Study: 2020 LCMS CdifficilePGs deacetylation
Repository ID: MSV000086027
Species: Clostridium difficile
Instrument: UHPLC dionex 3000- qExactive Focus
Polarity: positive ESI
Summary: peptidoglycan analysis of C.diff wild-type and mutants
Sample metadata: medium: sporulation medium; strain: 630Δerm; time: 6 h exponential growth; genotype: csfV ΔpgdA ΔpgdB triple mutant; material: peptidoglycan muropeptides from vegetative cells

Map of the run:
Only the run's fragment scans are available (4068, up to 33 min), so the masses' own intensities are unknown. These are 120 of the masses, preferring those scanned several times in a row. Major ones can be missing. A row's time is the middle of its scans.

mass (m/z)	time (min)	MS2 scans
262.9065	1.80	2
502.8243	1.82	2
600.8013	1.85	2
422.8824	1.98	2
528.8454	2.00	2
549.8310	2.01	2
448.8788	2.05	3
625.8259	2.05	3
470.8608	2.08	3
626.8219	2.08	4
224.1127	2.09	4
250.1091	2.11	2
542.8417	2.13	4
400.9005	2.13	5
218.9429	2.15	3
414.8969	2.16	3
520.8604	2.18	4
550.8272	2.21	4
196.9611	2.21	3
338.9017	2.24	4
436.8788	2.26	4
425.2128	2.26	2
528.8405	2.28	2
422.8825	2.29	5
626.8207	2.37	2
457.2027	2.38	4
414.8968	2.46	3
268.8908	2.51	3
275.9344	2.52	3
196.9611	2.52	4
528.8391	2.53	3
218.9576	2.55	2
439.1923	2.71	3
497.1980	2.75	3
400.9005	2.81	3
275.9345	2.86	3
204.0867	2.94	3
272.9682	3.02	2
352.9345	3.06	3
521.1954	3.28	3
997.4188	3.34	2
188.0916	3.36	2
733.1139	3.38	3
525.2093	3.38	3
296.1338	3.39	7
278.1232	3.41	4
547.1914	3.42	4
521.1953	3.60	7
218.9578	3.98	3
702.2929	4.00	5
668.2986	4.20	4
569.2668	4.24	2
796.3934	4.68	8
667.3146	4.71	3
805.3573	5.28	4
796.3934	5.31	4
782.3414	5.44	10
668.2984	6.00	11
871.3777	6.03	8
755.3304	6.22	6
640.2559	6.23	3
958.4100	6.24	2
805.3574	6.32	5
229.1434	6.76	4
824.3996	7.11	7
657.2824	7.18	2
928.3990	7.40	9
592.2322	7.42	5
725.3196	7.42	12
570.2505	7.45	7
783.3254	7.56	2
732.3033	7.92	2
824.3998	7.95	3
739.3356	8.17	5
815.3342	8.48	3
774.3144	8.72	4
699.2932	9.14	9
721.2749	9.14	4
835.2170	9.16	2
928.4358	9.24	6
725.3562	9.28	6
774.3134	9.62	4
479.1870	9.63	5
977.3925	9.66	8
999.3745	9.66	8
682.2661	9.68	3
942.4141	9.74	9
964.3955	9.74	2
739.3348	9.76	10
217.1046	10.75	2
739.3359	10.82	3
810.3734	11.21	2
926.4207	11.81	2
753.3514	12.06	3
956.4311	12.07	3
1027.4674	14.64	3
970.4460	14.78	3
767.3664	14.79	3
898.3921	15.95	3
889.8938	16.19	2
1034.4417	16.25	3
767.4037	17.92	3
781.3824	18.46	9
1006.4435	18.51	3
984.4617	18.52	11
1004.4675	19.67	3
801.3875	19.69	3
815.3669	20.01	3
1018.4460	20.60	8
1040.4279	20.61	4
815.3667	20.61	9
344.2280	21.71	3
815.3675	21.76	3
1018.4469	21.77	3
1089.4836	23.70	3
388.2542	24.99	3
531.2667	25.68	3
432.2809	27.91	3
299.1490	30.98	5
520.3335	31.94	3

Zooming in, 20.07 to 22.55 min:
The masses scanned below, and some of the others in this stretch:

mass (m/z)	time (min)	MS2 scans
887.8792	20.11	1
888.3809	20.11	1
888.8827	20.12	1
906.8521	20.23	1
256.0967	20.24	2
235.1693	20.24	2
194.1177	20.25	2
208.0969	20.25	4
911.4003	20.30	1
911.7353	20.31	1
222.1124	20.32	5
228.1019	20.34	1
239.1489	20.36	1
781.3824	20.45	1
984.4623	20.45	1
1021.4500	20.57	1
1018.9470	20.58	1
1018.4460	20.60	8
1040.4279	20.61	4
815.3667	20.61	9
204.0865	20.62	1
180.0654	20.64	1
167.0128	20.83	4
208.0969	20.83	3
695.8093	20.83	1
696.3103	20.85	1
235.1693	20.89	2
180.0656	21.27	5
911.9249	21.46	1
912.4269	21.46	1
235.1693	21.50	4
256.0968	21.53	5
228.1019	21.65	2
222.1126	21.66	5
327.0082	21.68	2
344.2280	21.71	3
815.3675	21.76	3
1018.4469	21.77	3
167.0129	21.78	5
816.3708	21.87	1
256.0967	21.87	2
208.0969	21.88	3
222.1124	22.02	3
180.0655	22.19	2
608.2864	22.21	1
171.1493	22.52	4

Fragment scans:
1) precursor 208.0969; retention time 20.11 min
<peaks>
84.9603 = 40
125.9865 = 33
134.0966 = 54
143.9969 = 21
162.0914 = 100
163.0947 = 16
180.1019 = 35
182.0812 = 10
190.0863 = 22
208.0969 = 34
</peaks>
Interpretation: Ion C11H14NO3+, likely [M+H]+ of C11H13NO3; structure open. Estimated probability 0.73.

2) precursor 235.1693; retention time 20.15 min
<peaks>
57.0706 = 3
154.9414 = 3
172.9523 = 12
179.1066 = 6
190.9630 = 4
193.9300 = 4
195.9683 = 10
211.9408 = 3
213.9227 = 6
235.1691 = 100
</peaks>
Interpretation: Low-mass fragments fit 57.0706 C4H9+.

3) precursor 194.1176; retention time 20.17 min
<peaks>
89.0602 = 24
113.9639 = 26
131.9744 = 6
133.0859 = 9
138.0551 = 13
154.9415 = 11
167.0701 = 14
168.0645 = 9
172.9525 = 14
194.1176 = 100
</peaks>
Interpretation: Best ion formula, uncertain: C11H16NO2+.

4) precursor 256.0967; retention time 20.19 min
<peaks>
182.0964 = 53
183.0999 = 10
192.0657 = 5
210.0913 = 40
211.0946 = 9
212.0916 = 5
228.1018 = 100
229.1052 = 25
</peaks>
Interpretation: Best ion formula, uncertain: C15H14NO3+. Estimated probability 0.77.

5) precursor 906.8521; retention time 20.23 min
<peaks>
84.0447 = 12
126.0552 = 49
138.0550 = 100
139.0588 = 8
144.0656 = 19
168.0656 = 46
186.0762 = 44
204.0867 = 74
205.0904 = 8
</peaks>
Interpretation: Low-mass fragments fit 168.0656 C8H10NO3+, 144.0656 C6H10NO3+, 138.0550 C7H8NO2+, 126.0552 C6H8NO2+, 84.0447 C4H6NO+.

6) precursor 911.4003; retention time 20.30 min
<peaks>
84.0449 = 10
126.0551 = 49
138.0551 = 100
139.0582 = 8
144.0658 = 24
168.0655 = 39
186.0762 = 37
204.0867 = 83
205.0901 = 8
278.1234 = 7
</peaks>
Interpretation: Low-mass fragments fit 168.0655 C8H10NO3+, 144.0658 C6H10NO3+, 138.0551 C7H8NO2+, 126.0551 C6H8NO2+, 84.0449 C4H6NO+.

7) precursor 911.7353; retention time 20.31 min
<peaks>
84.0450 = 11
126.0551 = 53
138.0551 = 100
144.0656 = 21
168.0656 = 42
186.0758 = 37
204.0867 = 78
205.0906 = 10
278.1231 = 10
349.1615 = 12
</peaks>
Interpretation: Low-mass fragments fit 168.0656 C8H10NO3+, 144.0656 C6H10NO3+, 138.0551 C7H8NO2+, 126.0551 C6H8NO2+, 84.0450 C4H6NO+.

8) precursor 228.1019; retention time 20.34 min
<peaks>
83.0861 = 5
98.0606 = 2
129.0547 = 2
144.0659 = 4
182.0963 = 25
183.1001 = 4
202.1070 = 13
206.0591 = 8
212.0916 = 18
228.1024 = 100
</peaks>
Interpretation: Ion C14H14NO2+, likely [M+H]+ of C14H13NO2; structure open.

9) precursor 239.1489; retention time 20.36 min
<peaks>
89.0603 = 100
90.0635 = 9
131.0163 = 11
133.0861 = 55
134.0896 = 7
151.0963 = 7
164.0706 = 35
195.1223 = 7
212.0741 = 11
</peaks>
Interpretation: Low-mass fragments fit 133.0861 C6H13O3+, 89.0603 C4H9O2+.

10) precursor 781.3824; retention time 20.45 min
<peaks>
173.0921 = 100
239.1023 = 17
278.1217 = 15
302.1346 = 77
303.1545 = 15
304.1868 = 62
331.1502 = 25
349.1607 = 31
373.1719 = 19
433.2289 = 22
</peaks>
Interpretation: Low-mass fragments fit 173.0921 C7H13N2O3+.

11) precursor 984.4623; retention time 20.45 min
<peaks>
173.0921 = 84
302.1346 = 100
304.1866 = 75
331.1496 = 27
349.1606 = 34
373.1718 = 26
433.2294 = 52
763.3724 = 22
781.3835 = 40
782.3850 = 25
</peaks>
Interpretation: Low-mass fragments fit 173.0921 C7H13N2O3+.

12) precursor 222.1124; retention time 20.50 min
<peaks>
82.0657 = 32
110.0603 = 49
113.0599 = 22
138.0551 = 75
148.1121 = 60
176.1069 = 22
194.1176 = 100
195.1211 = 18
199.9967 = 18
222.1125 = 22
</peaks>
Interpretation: Ion C12H16NO3+, likely [M+H]+ of C12H15NO3; structure open. Estimated probability 0.82.

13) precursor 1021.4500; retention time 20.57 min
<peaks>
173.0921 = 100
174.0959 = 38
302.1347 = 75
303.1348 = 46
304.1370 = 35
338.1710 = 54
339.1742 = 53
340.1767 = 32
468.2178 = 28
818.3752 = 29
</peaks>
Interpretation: Low-mass fragments fit 173.0921 C7H13N2O3+.

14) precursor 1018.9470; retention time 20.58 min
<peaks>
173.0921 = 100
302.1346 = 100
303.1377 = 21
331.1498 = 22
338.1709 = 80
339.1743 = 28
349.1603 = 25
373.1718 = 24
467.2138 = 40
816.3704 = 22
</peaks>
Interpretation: Low-mass fragments fit 173.0921 C7H13N2O3+.

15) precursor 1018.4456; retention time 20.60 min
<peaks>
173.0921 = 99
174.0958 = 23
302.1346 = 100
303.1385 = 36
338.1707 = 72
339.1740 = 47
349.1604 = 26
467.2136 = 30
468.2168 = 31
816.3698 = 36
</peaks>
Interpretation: Low-mass fragments fit 173.0921 C7H13N2O3+.

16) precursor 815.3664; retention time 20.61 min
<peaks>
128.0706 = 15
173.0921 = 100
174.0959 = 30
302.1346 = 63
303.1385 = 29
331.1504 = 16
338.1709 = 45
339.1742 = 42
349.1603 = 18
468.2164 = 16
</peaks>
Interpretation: Low-mass fragments fit 173.0921 C7H13N2O3+, 128.0706 C6H10NO2+.

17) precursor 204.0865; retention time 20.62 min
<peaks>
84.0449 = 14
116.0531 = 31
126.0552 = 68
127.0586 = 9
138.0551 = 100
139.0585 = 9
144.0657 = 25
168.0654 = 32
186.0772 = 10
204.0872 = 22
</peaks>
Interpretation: Low-mass fragments fit 144.0657 C6H10NO3+, 138.0551 C7H8NO2+, 126.0552 C6H8NO2+, 84.0449 C4H6NO+.

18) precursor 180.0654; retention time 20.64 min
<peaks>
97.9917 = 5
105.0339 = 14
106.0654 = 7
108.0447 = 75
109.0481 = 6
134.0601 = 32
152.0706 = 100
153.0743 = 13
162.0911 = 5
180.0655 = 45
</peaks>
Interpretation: Ion C9H10NO3+, likely [M+H]+ of C9H9NO3; structure open. Estimated probability 0.90.

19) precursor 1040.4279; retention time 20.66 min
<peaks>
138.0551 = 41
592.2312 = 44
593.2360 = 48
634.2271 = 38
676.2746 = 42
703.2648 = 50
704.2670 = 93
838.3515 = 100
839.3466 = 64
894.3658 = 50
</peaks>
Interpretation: Mass differences fit C6H10O4 to 894.3658. Low-mass fragments fit 138.0551 C7H8NO2+.

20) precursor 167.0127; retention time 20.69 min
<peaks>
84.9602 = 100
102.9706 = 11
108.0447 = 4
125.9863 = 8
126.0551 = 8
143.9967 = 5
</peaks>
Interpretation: Probably not a sample metabolite as such: calcium adduct ion, CaC5H7N2O2+. Estimated probability 0.89.

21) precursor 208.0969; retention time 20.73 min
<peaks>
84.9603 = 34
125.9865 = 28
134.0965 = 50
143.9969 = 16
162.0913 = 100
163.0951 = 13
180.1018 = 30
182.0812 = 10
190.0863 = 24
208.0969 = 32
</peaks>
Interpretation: Peaks explained: 190.0863 C11H12NO2+, 182.0812 C9H12NO3+, 180.1018 C10H14NO2+, 162.0913 C10H12NO+, 134.0965 C9H12N+. Ion C11H14NO3+, likely [M+H]+ of C11H13NO3; structure open. Estimated probability 0.73.

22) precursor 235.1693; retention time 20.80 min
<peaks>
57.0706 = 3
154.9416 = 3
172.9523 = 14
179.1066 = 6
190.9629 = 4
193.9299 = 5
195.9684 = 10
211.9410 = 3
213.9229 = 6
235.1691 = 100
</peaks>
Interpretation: Low-mass fragments fit 57.0706 C4H9+.

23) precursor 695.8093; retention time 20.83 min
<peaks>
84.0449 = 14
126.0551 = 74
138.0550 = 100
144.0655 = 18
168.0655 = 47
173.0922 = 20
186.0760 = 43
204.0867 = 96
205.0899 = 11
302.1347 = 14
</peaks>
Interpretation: Low-mass fragments fit 173.0922 C7H13N2O3+, 168.0655 C8H10NO3+, 144.0655 C6H10NO3+, 138.0550 C7H8NO2+, 126.0551 C6H8NO2+.

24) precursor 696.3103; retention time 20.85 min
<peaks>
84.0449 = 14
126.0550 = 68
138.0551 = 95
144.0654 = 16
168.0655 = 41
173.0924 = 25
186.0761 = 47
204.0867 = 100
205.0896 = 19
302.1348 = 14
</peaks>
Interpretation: Low-mass fragments fit 173.0924 C7H13N2O3+, 168.0655 C8H10NO3+, 144.0654 C6H10NO3+, 138.0551 C7H8NO2+, 126.0550 C6H8NO2+.

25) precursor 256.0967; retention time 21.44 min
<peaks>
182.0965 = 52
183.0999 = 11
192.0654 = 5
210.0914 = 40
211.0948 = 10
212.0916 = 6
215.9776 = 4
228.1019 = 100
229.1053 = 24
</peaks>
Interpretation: Assigned product ions: 228.1019 C14H14NO2+, 210.0914 C14H12NO+, 192.0654 C10H10NO3+, 182.0965 C13H12N+. Best ion formula, uncertain: C15H14NO3+. Estimated probability 0.77.

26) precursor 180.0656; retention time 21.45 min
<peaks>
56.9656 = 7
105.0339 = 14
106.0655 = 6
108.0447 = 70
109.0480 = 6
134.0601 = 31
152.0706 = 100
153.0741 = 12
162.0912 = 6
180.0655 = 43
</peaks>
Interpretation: Ion C9H10NO3+, likely [M+H]+ of C9H9NO3; structure open. Estimated probability 0.90.

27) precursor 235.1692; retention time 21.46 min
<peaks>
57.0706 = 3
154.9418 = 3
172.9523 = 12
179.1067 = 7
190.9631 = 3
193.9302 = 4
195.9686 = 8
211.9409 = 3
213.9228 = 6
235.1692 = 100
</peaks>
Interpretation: Unassigned.

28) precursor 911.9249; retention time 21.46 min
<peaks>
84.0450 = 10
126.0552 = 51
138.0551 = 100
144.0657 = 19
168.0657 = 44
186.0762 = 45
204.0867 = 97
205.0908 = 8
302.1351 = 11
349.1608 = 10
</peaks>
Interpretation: Low-mass fragments fit 168.0657 C8H10NO3+, 144.0657 C6H10NO3+, 138.0551 C7H8NO2+, 126.0552 C6H8NO2+, 84.0450 C4H6NO+.

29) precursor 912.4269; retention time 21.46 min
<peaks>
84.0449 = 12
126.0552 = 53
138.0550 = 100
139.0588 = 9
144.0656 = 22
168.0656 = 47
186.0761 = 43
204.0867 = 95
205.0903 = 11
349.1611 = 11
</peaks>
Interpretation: Low-mass fragments fit 168.0656 C8H10NO3+, 144.0656 C6H10NO3+, 138.0550 C7H8NO2+, 126.0552 C6H8NO2+, 84.0449 C4H6NO+.

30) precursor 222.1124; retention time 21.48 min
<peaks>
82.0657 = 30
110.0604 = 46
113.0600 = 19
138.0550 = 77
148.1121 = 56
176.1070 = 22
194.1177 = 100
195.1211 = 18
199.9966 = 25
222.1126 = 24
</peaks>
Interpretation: Ion C12H16NO3+, likely [M+H]+ of C12H15NO3; structure open. Estimated probability 0.82.

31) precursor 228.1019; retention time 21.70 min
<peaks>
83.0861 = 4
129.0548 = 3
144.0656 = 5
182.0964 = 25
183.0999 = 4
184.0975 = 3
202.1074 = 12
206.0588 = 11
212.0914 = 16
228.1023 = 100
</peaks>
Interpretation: Ion C14H14NO2+, likely [M+H]+ of C14H13NO2; structure open.

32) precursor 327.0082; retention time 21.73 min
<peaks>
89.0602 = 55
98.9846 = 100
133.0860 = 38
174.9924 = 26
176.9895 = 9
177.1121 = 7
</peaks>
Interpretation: Low-mass fragments fit 89.0602 C4H9O2+.

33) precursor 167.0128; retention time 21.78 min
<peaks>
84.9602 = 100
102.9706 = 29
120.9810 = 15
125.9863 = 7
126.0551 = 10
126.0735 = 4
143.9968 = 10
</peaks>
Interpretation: Probably not a sample metabolite as such: calcium adduct ion, CaC5H7N2O2+. Estimated probability 0.89.

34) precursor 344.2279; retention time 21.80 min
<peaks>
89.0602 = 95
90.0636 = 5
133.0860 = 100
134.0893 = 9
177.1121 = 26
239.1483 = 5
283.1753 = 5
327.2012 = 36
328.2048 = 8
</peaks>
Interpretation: Low-mass fragments fit 133.0860 C6H13O3+, 89.0602 C4H9O2+.

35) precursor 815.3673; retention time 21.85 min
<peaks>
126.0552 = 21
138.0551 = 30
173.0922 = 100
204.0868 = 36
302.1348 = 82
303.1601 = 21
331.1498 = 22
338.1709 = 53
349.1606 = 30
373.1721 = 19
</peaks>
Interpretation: Low-mass fragments fit 173.0922 C7H13N2O3+, 138.0551 C7H8NO2+, 126.0552 C6H8NO2+.

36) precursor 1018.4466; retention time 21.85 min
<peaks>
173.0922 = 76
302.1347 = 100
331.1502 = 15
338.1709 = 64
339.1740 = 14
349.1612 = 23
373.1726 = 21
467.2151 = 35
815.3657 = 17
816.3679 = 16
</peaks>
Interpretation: Low-mass fragments fit 173.0922 C7H13N2O3+.

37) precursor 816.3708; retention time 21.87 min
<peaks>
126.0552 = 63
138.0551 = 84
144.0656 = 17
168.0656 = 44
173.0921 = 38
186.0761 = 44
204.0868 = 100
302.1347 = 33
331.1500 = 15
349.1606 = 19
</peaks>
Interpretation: Low-mass fragments fit 173.0921 C7H13N2O3+, 168.0656 C8H10NO3+, 144.0656 C6H10NO3+, 138.0551 C7H8NO2+, 126.0552 C6H8NO2+.

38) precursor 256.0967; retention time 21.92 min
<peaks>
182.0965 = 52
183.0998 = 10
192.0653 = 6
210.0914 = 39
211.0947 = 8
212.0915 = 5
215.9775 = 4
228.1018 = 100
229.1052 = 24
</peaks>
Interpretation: Best ion formula, uncertain: C15H14NO3+. Estimated probability 0.77.

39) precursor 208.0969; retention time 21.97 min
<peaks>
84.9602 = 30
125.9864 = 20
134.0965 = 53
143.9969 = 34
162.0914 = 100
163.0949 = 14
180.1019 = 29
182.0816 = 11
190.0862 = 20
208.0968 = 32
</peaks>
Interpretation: Assigned ions: 190.0862 C11H12NO2+, 182.0816 C9H12NO3+, 180.1019 C10H14NO2+, 162.0914 C10H12NO+, 134.0965 C9H12N+. Ion C11H14NO3+, likely [M+H]+ of C11H13NO3; structure open. Estimated probability 0.73.

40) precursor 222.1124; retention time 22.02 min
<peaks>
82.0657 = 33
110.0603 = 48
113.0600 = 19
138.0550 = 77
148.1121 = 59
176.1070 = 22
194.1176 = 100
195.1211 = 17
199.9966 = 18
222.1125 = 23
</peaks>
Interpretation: Assigned product ions: 194.1176 C11H16NO2+, 148.1121 C10H14N+, 138.0550 C7H8NO2+. Ion C12H16NO3+, likely [M+H]+ of C12H15NO3; structure open. Estimated probability 0.82.

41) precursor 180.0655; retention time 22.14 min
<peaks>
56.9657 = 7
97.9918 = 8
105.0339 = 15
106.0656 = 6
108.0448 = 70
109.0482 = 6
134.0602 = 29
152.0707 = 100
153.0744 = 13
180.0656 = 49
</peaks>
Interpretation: Ion C9H10NO3+, likely [M+H]+ of C9H9NO3; structure open. Estimated probability 0.90.

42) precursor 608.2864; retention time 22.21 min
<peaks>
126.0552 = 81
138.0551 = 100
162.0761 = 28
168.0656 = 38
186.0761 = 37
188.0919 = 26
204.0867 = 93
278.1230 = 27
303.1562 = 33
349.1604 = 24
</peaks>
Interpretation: Formula candidates: C29H42N3O11+, score 0.14. Low-mass fragments fit 168.0656 C8H10NO3+, 138.0551 C7H8NO2+, 126.0552 C6H8NO2+.

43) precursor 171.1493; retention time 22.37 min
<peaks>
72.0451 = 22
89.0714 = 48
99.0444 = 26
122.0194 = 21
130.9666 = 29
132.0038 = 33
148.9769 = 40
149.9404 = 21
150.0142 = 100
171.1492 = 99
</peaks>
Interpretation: Low-mass fragments fit 89.0714 C3H9N2O+, 72.0451 C3H6NO+.

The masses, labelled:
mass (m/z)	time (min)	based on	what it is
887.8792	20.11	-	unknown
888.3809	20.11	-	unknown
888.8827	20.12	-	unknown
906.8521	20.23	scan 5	unknown
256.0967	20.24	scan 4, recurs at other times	tentatively C15H14NO3+ (perhaps background, or a peak's tail)
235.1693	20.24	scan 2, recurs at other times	unknown (perhaps background, or a peak's tail)
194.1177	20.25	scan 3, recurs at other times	tentatively C11H16NO2+ (perhaps background, or a peak's tail)
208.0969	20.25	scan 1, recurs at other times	probably C11H13NO3 [M+H]+ (perhaps background, or a peak's tail)
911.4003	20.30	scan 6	unknown
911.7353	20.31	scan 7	unknown
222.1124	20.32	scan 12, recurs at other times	probably C12H15NO3 [M+H]+ (perhaps background, or a peak's tail)
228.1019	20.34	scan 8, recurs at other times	probably C14H13NO2 [M+H]+ (perhaps background, or a peak's tail)
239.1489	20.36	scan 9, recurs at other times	unknown (perhaps background, or a peak's tail)
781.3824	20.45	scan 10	unknown
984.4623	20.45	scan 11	unknown
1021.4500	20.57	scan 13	unknown
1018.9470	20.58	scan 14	unknown
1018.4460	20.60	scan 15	unknown
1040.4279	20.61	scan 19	unknown
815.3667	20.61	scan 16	unknown
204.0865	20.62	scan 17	unknown
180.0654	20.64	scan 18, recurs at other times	probably C9H9NO3 [M+H]+ (perhaps background, or a peak's tail)
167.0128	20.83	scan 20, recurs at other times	probably a calcium adduct ion (perhaps background, or a peak's tail)
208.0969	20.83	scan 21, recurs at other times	probably C11H13NO3 [M+H]+ (perhaps background, or a peak's tail)
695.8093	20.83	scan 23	unknown
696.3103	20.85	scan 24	unknown
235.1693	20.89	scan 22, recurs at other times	unknown (perhaps background, or a peak's tail)
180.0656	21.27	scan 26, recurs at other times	probably C9H9NO3 [M+H]+ (perhaps background, or a peak's tail)
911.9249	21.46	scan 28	unknown
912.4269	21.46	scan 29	unknown
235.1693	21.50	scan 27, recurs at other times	unknown (perhaps background, or a peak's tail)
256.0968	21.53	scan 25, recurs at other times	tentatively C15H14NO3+ (perhaps background, or a peak's tail)
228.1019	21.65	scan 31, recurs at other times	probably C14H13NO2 [M+H]+ (perhaps background, or a peak's tail)
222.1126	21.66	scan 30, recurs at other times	probably C12H15NO3 [M+H]+ (perhaps background, or a peak's tail)
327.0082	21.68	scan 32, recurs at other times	unknown (perhaps background, or a peak's tail)
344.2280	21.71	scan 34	unknown
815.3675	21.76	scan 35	unknown
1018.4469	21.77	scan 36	unknown
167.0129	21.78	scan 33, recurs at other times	probably a calcium adduct ion (perhaps background, or a peak's tail)
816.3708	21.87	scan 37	unknown
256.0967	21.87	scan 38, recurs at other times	tentatively C15H14NO3+ (perhaps background, or a peak's tail)
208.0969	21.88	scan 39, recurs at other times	probably C11H13NO3 [M+H]+ (perhaps background, or a peak's tail)
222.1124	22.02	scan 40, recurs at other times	probably C12H15NO3 [M+H]+ (perhaps background, or a peak's tail)
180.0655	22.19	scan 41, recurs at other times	probably C9H9NO3 [M+H]+ (perhaps background, or a peak's tail)
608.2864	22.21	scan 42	unknown
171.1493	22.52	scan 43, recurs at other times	unknown (perhaps background, or a peak's tail)